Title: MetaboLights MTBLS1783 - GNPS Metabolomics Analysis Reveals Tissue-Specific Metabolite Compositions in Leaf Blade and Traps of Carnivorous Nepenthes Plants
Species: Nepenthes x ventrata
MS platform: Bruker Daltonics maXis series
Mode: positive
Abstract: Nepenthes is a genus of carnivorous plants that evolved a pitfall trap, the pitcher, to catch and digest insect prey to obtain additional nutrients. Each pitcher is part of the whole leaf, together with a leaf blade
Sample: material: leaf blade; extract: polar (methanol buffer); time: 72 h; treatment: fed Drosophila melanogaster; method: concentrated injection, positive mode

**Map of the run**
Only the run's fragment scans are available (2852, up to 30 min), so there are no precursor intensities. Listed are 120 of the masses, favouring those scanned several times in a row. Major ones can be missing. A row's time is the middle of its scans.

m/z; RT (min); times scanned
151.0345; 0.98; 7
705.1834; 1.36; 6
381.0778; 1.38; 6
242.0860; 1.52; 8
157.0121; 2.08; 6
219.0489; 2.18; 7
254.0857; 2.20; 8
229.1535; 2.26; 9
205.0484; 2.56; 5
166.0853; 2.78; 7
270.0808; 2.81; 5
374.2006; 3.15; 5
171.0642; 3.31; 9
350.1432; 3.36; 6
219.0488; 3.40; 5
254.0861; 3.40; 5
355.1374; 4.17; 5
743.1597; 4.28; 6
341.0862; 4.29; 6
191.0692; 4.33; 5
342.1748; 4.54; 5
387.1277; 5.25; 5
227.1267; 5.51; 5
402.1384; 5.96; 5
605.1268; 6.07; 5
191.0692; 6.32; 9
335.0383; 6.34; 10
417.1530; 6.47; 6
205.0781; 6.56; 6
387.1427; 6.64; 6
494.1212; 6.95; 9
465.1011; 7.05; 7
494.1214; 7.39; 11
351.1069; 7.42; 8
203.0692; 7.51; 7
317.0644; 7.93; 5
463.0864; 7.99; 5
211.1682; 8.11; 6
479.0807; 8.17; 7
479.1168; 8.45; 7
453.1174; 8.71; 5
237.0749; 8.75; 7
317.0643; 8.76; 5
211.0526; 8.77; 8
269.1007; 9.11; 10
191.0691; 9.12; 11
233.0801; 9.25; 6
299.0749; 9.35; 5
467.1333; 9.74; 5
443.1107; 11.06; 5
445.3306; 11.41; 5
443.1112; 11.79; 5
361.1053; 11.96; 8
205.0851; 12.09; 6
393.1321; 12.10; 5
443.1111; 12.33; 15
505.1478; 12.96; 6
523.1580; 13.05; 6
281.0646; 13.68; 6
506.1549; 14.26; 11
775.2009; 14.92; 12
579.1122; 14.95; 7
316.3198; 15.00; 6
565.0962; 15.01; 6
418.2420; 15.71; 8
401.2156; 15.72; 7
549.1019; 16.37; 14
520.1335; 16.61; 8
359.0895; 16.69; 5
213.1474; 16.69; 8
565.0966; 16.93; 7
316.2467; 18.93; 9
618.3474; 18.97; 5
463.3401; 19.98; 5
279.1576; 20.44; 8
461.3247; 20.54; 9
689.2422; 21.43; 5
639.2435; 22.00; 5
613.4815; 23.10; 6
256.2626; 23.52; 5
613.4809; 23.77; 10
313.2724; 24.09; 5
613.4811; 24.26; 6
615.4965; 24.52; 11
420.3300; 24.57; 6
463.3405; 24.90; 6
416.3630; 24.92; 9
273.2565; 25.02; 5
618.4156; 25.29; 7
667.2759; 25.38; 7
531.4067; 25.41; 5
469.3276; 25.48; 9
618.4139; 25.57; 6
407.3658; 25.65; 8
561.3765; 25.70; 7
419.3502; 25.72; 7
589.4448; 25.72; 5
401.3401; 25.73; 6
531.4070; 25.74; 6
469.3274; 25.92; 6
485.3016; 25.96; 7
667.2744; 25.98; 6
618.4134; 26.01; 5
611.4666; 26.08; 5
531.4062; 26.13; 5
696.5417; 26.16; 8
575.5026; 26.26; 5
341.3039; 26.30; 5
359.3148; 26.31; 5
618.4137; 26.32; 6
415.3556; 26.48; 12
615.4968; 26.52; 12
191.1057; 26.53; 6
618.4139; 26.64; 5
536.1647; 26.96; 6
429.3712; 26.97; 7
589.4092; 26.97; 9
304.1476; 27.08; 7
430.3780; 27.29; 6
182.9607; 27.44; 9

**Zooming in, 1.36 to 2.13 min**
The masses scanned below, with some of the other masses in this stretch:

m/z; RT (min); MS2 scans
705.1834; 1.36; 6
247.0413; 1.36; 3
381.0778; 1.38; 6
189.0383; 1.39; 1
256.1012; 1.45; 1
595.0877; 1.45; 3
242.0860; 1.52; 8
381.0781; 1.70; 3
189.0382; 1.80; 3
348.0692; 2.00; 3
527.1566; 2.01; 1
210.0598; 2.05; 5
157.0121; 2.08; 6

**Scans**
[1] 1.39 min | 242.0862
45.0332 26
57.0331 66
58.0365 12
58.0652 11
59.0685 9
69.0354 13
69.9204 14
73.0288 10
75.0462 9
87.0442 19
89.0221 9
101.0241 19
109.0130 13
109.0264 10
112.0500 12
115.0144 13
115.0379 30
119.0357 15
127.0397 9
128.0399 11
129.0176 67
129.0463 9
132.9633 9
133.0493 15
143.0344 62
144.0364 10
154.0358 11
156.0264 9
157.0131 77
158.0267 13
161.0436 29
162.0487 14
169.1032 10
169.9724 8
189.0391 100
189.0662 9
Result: Ion C7H16NO8+, likely [M+NH4]+ of C7H12O8; structure open. Confidence 0.94.
Peak assignments:
  45.0332 = C2H5O+
  57.0331 = C3H5O+
  73.0288 = C3H5O2+
  87.0442 = C4H7O2+
  101.0241 = C4H5O3+
  109.0130 = C2H5O5+
  115.0379 = C5H7O3+
  129.0176 = C5H5O4+
  133.0493 = C5H9O4+
  143.0344 = C6H7O4+
  157.0131 = C6H5O5+
  161.0436 = C6H9O5+
  189.0391 = C7H9O6+ (loss of 2 H2O + NH3)

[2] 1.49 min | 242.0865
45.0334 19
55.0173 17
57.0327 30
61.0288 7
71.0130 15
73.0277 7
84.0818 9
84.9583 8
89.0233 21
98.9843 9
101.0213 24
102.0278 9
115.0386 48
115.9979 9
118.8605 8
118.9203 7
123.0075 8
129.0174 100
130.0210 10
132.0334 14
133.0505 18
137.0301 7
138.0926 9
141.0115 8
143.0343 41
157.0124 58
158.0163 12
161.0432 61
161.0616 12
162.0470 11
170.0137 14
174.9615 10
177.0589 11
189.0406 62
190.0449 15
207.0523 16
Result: Ion C7H16NO8+, likely [M+NH4]+ of C7H12O8; structure open. Confidence 0.96.
Peak assignments:
  45.0334 = C2H5O+
  55.0173 = C3H3O+
  57.0327 = C3H5O+
  61.0288 = C2H5O2+
  71.0130 = C3H3O2+
  73.0277 = C3H5O2+
  89.0233 = C3H5O3+
  115.0386 = C5H7O3+
  129.0174 = C5H5O4+
  143.0343 = C6H7O4+
  157.0124 = C6H5O5+
  161.0432 = C6H9O5+

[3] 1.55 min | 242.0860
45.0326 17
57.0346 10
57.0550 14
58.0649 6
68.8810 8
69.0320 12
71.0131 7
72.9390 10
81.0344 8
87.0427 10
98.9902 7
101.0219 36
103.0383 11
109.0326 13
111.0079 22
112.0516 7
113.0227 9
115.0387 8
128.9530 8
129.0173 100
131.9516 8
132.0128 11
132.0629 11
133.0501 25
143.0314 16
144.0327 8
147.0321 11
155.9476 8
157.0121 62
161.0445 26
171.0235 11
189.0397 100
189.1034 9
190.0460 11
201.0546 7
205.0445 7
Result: Ion C7H16NO8+, likely [M+NH4]+ of C7H12O8; structure open. Confidence 0.94.
Peak assignments:
  45.0326 = C2H5O+
  71.0131 = C3H3O2+
  103.0383 = C4H7O3+
  111.0079 = C5H3O3+
  113.0227 = C5H5O3+
  115.0387 = C5H7O3+
  129.0173 = C5H5O4+
  133.0501 = C5H9O4+
  157.0121 = C6H5O5+
  161.0445 = C6H9O5+
  189.0397 = C7H9O6+ (loss of 2 H2O + NH3)

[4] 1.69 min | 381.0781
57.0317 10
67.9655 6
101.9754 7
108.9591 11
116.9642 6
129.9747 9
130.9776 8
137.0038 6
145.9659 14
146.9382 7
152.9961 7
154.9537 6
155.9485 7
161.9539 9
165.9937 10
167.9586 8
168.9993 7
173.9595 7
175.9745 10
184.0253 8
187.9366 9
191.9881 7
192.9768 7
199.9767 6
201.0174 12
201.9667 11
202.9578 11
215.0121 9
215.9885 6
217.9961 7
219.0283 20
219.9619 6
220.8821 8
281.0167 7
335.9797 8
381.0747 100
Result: Losses from the precursor: C6H10O5 to 219.0283, C6H12O6 to 201.0174.

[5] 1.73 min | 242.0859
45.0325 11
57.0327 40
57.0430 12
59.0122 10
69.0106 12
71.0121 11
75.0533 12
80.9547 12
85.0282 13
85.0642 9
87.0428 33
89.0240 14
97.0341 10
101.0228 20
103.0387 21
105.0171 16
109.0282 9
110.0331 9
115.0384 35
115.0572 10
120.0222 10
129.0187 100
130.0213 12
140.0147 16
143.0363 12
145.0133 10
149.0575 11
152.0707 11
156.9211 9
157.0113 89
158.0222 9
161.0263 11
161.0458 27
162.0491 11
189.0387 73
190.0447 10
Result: Ion C7H16NO8+, likely [M+NH4]+ of C7H12O8; structure open. Confidence 0.99.
Peak assignments:
  45.0325 = C2H5O+
  57.0327 = C3H5O+
  59.0122 = C2H3O2+
  71.0121 = C3H3O2+
  85.0282 = C4H5O2+
  85.0642 = C5H9O+
  87.0428 = C4H7O2+
  89.0240 = C3H5O3+
  101.0228 = C4H5O3+
  103.0387 = C4H7O3+
  105.0171 = C3H5O4+
  109.0282 = C6H5O2+
  115.0384 = C5H7O3+
  129.0187 = C5H5O4+
  145.0133 = C5H5O5+
  189.0387 = C7H9O6+ (loss of 2 H2O + NH3)

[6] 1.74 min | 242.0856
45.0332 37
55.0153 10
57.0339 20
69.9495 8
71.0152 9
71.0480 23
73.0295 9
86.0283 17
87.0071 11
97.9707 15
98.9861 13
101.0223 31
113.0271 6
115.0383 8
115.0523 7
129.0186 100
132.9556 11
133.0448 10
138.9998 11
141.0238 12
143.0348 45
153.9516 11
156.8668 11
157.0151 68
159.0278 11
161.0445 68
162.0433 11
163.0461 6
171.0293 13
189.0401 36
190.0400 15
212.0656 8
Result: Ion C7H16NO8+, likely [M+NH4]+ of C7H12O8; structure open. Confidence 0.95.
Peak assignments:
  45.0332 = C2H5O+
  57.0339 = C3H5O+
  71.0480 = C4H7O+
  87.0071 = C3H3O3+
  101.0223 = C4H5O3+
  115.0383 = C5H7O3+
  129.0186 = C5H5O4+
  159.0278 = C6H7O5+
  161.0445 = C6H9O5+
  171.0293 = C7H7O5+
  189.0401 = C7H9O6+ (loss of 2 H2O + NH3)

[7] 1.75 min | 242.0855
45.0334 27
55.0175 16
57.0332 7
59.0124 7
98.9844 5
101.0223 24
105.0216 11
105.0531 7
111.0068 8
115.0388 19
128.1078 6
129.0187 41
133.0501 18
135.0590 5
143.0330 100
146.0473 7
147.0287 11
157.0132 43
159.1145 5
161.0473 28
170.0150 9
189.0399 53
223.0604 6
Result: Ion C7H16NO8+, likely [M+NH4]+ of C7H12O8; structure open. Confidence 0.96.
Peak assignments:
  45.0334 = C2H5O+
  55.0175 = C3H3O+
  57.0332 = C3H5O+
  59.0124 = C2H3O2+
  101.0223 = C4H5O3+
  111.0068 = C5H3O3+
  115.0388 = C5H7O3+
  129.0187 = C5H5O4+
  133.0501 = C5H9O4+
  143.0330 = C6H7O4+
  147.0287 = C5H7O5+
  157.0132 = C6H5O5+
  189.0399 = C7H9O6+ (loss of 2 H2O + NH3)

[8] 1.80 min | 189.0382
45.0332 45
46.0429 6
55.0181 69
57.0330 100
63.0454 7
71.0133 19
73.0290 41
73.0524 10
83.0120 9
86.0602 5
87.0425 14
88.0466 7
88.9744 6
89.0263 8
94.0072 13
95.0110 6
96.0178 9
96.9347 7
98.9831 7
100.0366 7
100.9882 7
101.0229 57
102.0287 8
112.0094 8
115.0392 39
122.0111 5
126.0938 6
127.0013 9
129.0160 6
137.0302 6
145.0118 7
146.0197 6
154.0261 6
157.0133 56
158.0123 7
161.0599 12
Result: Ion C7H9O6+, likely [M+H]+ of C7H8O6; structure open. Confidence 0.91.
Peak assignments:
  45.0332 = C2H5O+
  55.0181 = C3H3O+
  57.0330 = C3H5O+
  71.0133 = C3H3O2+
  73.0290 = C3H5O2+
  83.0120 = C4H3O2+
  101.0229 = C4H5O3+ (loss of C3H4O3)
  115.0392 = C5H7O3+ (loss of C2H2O3)
  127.0013 = C5H3O4+ (loss of C2H6O2)
  145.0118 = C5H5O5+ (loss of C2H4O)
  157.0133 = C6H5O5+ (loss of CH4O)
Ranked candidates for C7H8O6 [M+H]+:
  5-(1-hydroxy-2-methoxyethyl)oxolane-2,3,4-trione, COCC(O)C1OC(=O)C(=O)C1=O (5%)
  COC1=C(O)C(=O)OC1C(=O)CO (in silico) (4%)
  COC(=O)C1OC(=O)C(O)=C1OC (in silico) (4%)
  not listed (87%)

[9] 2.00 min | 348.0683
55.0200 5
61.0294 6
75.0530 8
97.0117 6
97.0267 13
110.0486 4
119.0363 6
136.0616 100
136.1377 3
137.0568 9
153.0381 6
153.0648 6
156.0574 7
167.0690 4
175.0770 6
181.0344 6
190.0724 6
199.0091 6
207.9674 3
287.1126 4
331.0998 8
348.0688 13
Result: [M+H]+ of C10H14N5O7P, probably adenosine 5'-monophosphate, Nc1ncnc2c1ncn2C1OC(COP(=O)(O)O)C(O)C1O. Confidence 0.82. Likely class: Purine nucleotides.
Peak assignments:
  97.0267 = C3H3N3O+•
  136.0616 = C5H6N5+ protonated adenine
  153.0648 = C7H9N2O2+
  348.0688 = C10H15N5O7P+ precursor
Ranked candidates for C10H14N5O7P [M+H]+:
  adenosine 5'-monophosphate, Nc1ncnc2c1ncn2C1OC(COP(=O)(O)O)C(O)C1O (82%)
  2'-Adenylic acid, Nc1ncnc2c1ncn2C1OC(CO)C(O)C1OP(=O)(O)O (4%)
  not listed (14%)

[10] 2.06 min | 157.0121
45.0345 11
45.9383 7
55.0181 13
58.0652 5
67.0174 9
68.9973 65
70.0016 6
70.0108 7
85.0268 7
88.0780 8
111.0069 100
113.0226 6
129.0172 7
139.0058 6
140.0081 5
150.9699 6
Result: The ion is C6H5O5+. May be an in-source fragment. Confidence 1.00.
Peak assignments:
  55.0181 = C3H3O+
  67.0174 = C4H3O+ (loss of C2H2O4)
  68.9973 = C3HO2+ (loss of C3H4O3)
  111.0069 = C5H3O3+ (loss of CH2O2)
  113.0226 = C5H5O3+ (loss of CO2)
  129.0172 = C5H5O4+ (loss of CO)

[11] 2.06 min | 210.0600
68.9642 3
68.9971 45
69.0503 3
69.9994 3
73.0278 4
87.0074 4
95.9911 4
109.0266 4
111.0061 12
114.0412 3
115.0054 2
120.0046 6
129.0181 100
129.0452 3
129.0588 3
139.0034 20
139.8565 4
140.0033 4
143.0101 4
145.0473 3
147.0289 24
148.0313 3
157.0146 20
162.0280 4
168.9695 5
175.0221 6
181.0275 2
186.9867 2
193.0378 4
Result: [M+NH4]+ of C6H8O7, probably Citric acid, O=C(O)CC(O)(CC(=O)O)C(=O)O. Confidence 0.86. Likely class: Carboxylic acids and derivatives. A better scan would help confirm this.
Peak assignments:
  68.9971 = C3HO2+
  129.0181 = C5H5O4+
  147.0289 = C5H7O5+ (loss of CH5NO2)
Ranked candidates for C6H8O7 [M+NH4]+:
  Citric acid, O=C(O)CC(O)(CC(=O)O)C(=O)O (86%)
  not listed (14%)

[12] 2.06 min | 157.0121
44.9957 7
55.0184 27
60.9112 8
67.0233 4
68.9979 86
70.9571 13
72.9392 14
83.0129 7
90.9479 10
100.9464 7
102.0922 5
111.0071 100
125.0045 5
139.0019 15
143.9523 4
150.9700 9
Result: Appears at about the same time as scan 11, and together they fit one molecule, C6H8O7, as [M+NH4]+ there and [M+H-2H2O]+ here. So this ion is probably C6H5O5+.
Peak assignments:
  55.0184 = C3H3O+
  68.9979 = C3HO2+ (loss of C3H4O3)
  83.0129 = C4H3O2+ (loss of C2H2O3)
  111.0071 = C5H3O3+ (loss of CH2O2)

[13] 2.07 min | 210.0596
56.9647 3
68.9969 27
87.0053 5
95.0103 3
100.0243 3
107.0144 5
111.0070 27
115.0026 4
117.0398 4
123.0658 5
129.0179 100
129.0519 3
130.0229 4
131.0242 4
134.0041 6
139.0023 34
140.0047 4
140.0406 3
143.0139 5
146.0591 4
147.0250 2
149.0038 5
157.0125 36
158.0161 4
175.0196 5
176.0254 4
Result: [M+NH4]+ of C6H8O7, probably Citric acid, O=C(O)CC(O)(CC(=O)O)C(=O)O. Confidence 0.81. Likely class: Carboxylic acids and derivatives.
Peak assignments:
  68.9969 = C3HO2+
  111.0070 = C5H3O3+
  123.0658 = C4H11O4+ (loss of C2HNO3)
  129.0179 = C5H5O4+
  157.0125 = C6H5O5+ (loss of 2 H2O + NH3)
Ranked candidates for C6H8O7 [M+NH4]+:
  Citric acid, O=C(O)CC(O)(CC(=O)O)C(=O)O (81%)
  not listed (19%)

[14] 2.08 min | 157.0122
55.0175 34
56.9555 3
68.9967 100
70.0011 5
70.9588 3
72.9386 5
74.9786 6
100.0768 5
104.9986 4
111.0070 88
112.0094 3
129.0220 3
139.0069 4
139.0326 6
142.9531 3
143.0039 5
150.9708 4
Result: Comes out with scan 11, and the two masses fit one molecule, C6H8O7, as [M+NH4]+ there and [M+H-2H2O]+ here. The ion is then C6H5O5+.
Peak assignments:
  55.0175 = C3H3O+
  68.9967 = C3HO2+ (loss of C3H4O3)
  111.0070 = C5H3O3+ (loss of CH2O2)
Ranked candidates for C6H4O5 [M+H]+:
  4-hydroxy-6-oxopyran-2-carboxylic acid, O=C(O)c1cc(O)cc(=O)o1 (19%)
  2-hydroxy-6-oxopyran-4-carboxylic acid, O=C(O)c1cc(O)oc(=O)c1 (8%)
  not listed (73%)

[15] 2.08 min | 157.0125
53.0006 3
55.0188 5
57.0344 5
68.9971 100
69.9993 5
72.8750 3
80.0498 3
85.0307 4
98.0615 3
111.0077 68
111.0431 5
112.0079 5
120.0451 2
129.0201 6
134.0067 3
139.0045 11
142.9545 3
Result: Appears at about the same time as scan 11, and together they fit one molecule, C6H8O7, as [M+NH4]+ there and [M+H-2H2O]+ here. That would make the ion C6H5O5+.
Peak assignments:
  57.0344 = C3H5O+ (loss of C3O4)
  68.9971 = C3HO2+ (loss of C3H4O3)
  111.0077 = C5H3O3+ (loss of CH2O2)
Ranked candidates for C6H4O5 [M+H]+:
  4-hydroxy-6-oxopyran-2-carboxylic acid, O=C(O)c1cc(O)cc(=O)o1 (19%)
  2-hydroxy-6-oxopyran-4-carboxylic acid, O=C(O)c1cc(O)oc(=O)c1 (8%)
  not listed (73%)

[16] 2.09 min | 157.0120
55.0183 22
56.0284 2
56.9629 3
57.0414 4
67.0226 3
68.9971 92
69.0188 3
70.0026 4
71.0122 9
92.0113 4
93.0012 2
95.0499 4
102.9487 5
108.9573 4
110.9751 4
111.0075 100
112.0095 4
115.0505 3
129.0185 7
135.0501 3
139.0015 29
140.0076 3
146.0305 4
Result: Comes out with scan 11, and together they fit one molecule, C6H8O7, as [M+NH4]+ there and [M+H-2H2O]+ here. That would make the ion C6H5O5+.
Peak assignments:
  55.0183 = C3H3O+
  68.9971 = C3HO2+ (loss of C3H4O3)
  71.0122 = C3H3O2+ (loss of C3H2O3)
  111.0075 = C5H3O3+ (loss of CH2O2)
  129.0185 = C5H5O4+ (loss of CO)

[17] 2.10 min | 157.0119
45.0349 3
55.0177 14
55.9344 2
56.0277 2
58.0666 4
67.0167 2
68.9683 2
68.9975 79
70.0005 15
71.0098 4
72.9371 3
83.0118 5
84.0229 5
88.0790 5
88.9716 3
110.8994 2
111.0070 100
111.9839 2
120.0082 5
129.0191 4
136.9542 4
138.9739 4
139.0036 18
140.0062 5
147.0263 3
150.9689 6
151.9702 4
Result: Comes out with scan 11, and the two masses fit one molecule, C6H8O7, as [M+NH4]+ there and [M+H-2H2O]+ here. The ion is then C6H5O5+.
Peak assignments:
  55.0177 = C3H3O+
  68.9975 = C3HO2+ (loss of C3H4O3)
  83.0118 = C4H3O2+ (loss of C2H2O3)
  111.0070 = C5H3O3+ (loss of CH2O2)
Ranked candidates for C6H4O5 [M+H]+:
  4-hydroxy-6-oxopyran-2-carboxylic acid, O=C(O)c1cc(O)cc(=O)o1 (19%)
  2-hydroxy-6-oxopyran-4-carboxylic acid, O=C(O)c1cc(O)oc(=O)c1 (8%)
  not listed (73%)

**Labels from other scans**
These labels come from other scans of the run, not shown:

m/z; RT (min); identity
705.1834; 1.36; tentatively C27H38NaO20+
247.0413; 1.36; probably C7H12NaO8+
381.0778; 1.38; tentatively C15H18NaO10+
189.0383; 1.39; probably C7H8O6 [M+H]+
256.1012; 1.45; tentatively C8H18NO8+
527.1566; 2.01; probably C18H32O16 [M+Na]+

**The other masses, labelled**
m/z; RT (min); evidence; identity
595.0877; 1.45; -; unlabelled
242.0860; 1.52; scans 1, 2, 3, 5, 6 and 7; probably C7H12O8 [M+NH4]+
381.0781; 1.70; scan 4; unlabelled
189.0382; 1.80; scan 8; probably C7H8O6 [M+H]+
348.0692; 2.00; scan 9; likely adenosine 5'-monophosphate, C10H14N5O7P [M+H]+
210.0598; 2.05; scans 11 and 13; likely Citric acid, C6H8O7 [M+NH4]+
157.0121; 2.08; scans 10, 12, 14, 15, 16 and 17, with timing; probably [M+H-2H2O]+ of the molecule that gives 210.0598 (likely Citric acid)

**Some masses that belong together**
- At 2.05 min, 2 masses probably come from one molecule, likely Citric acid (C6H8O7): 210.0598 [M+NH4]+ and 157.0121 [M+H-2H2O]+.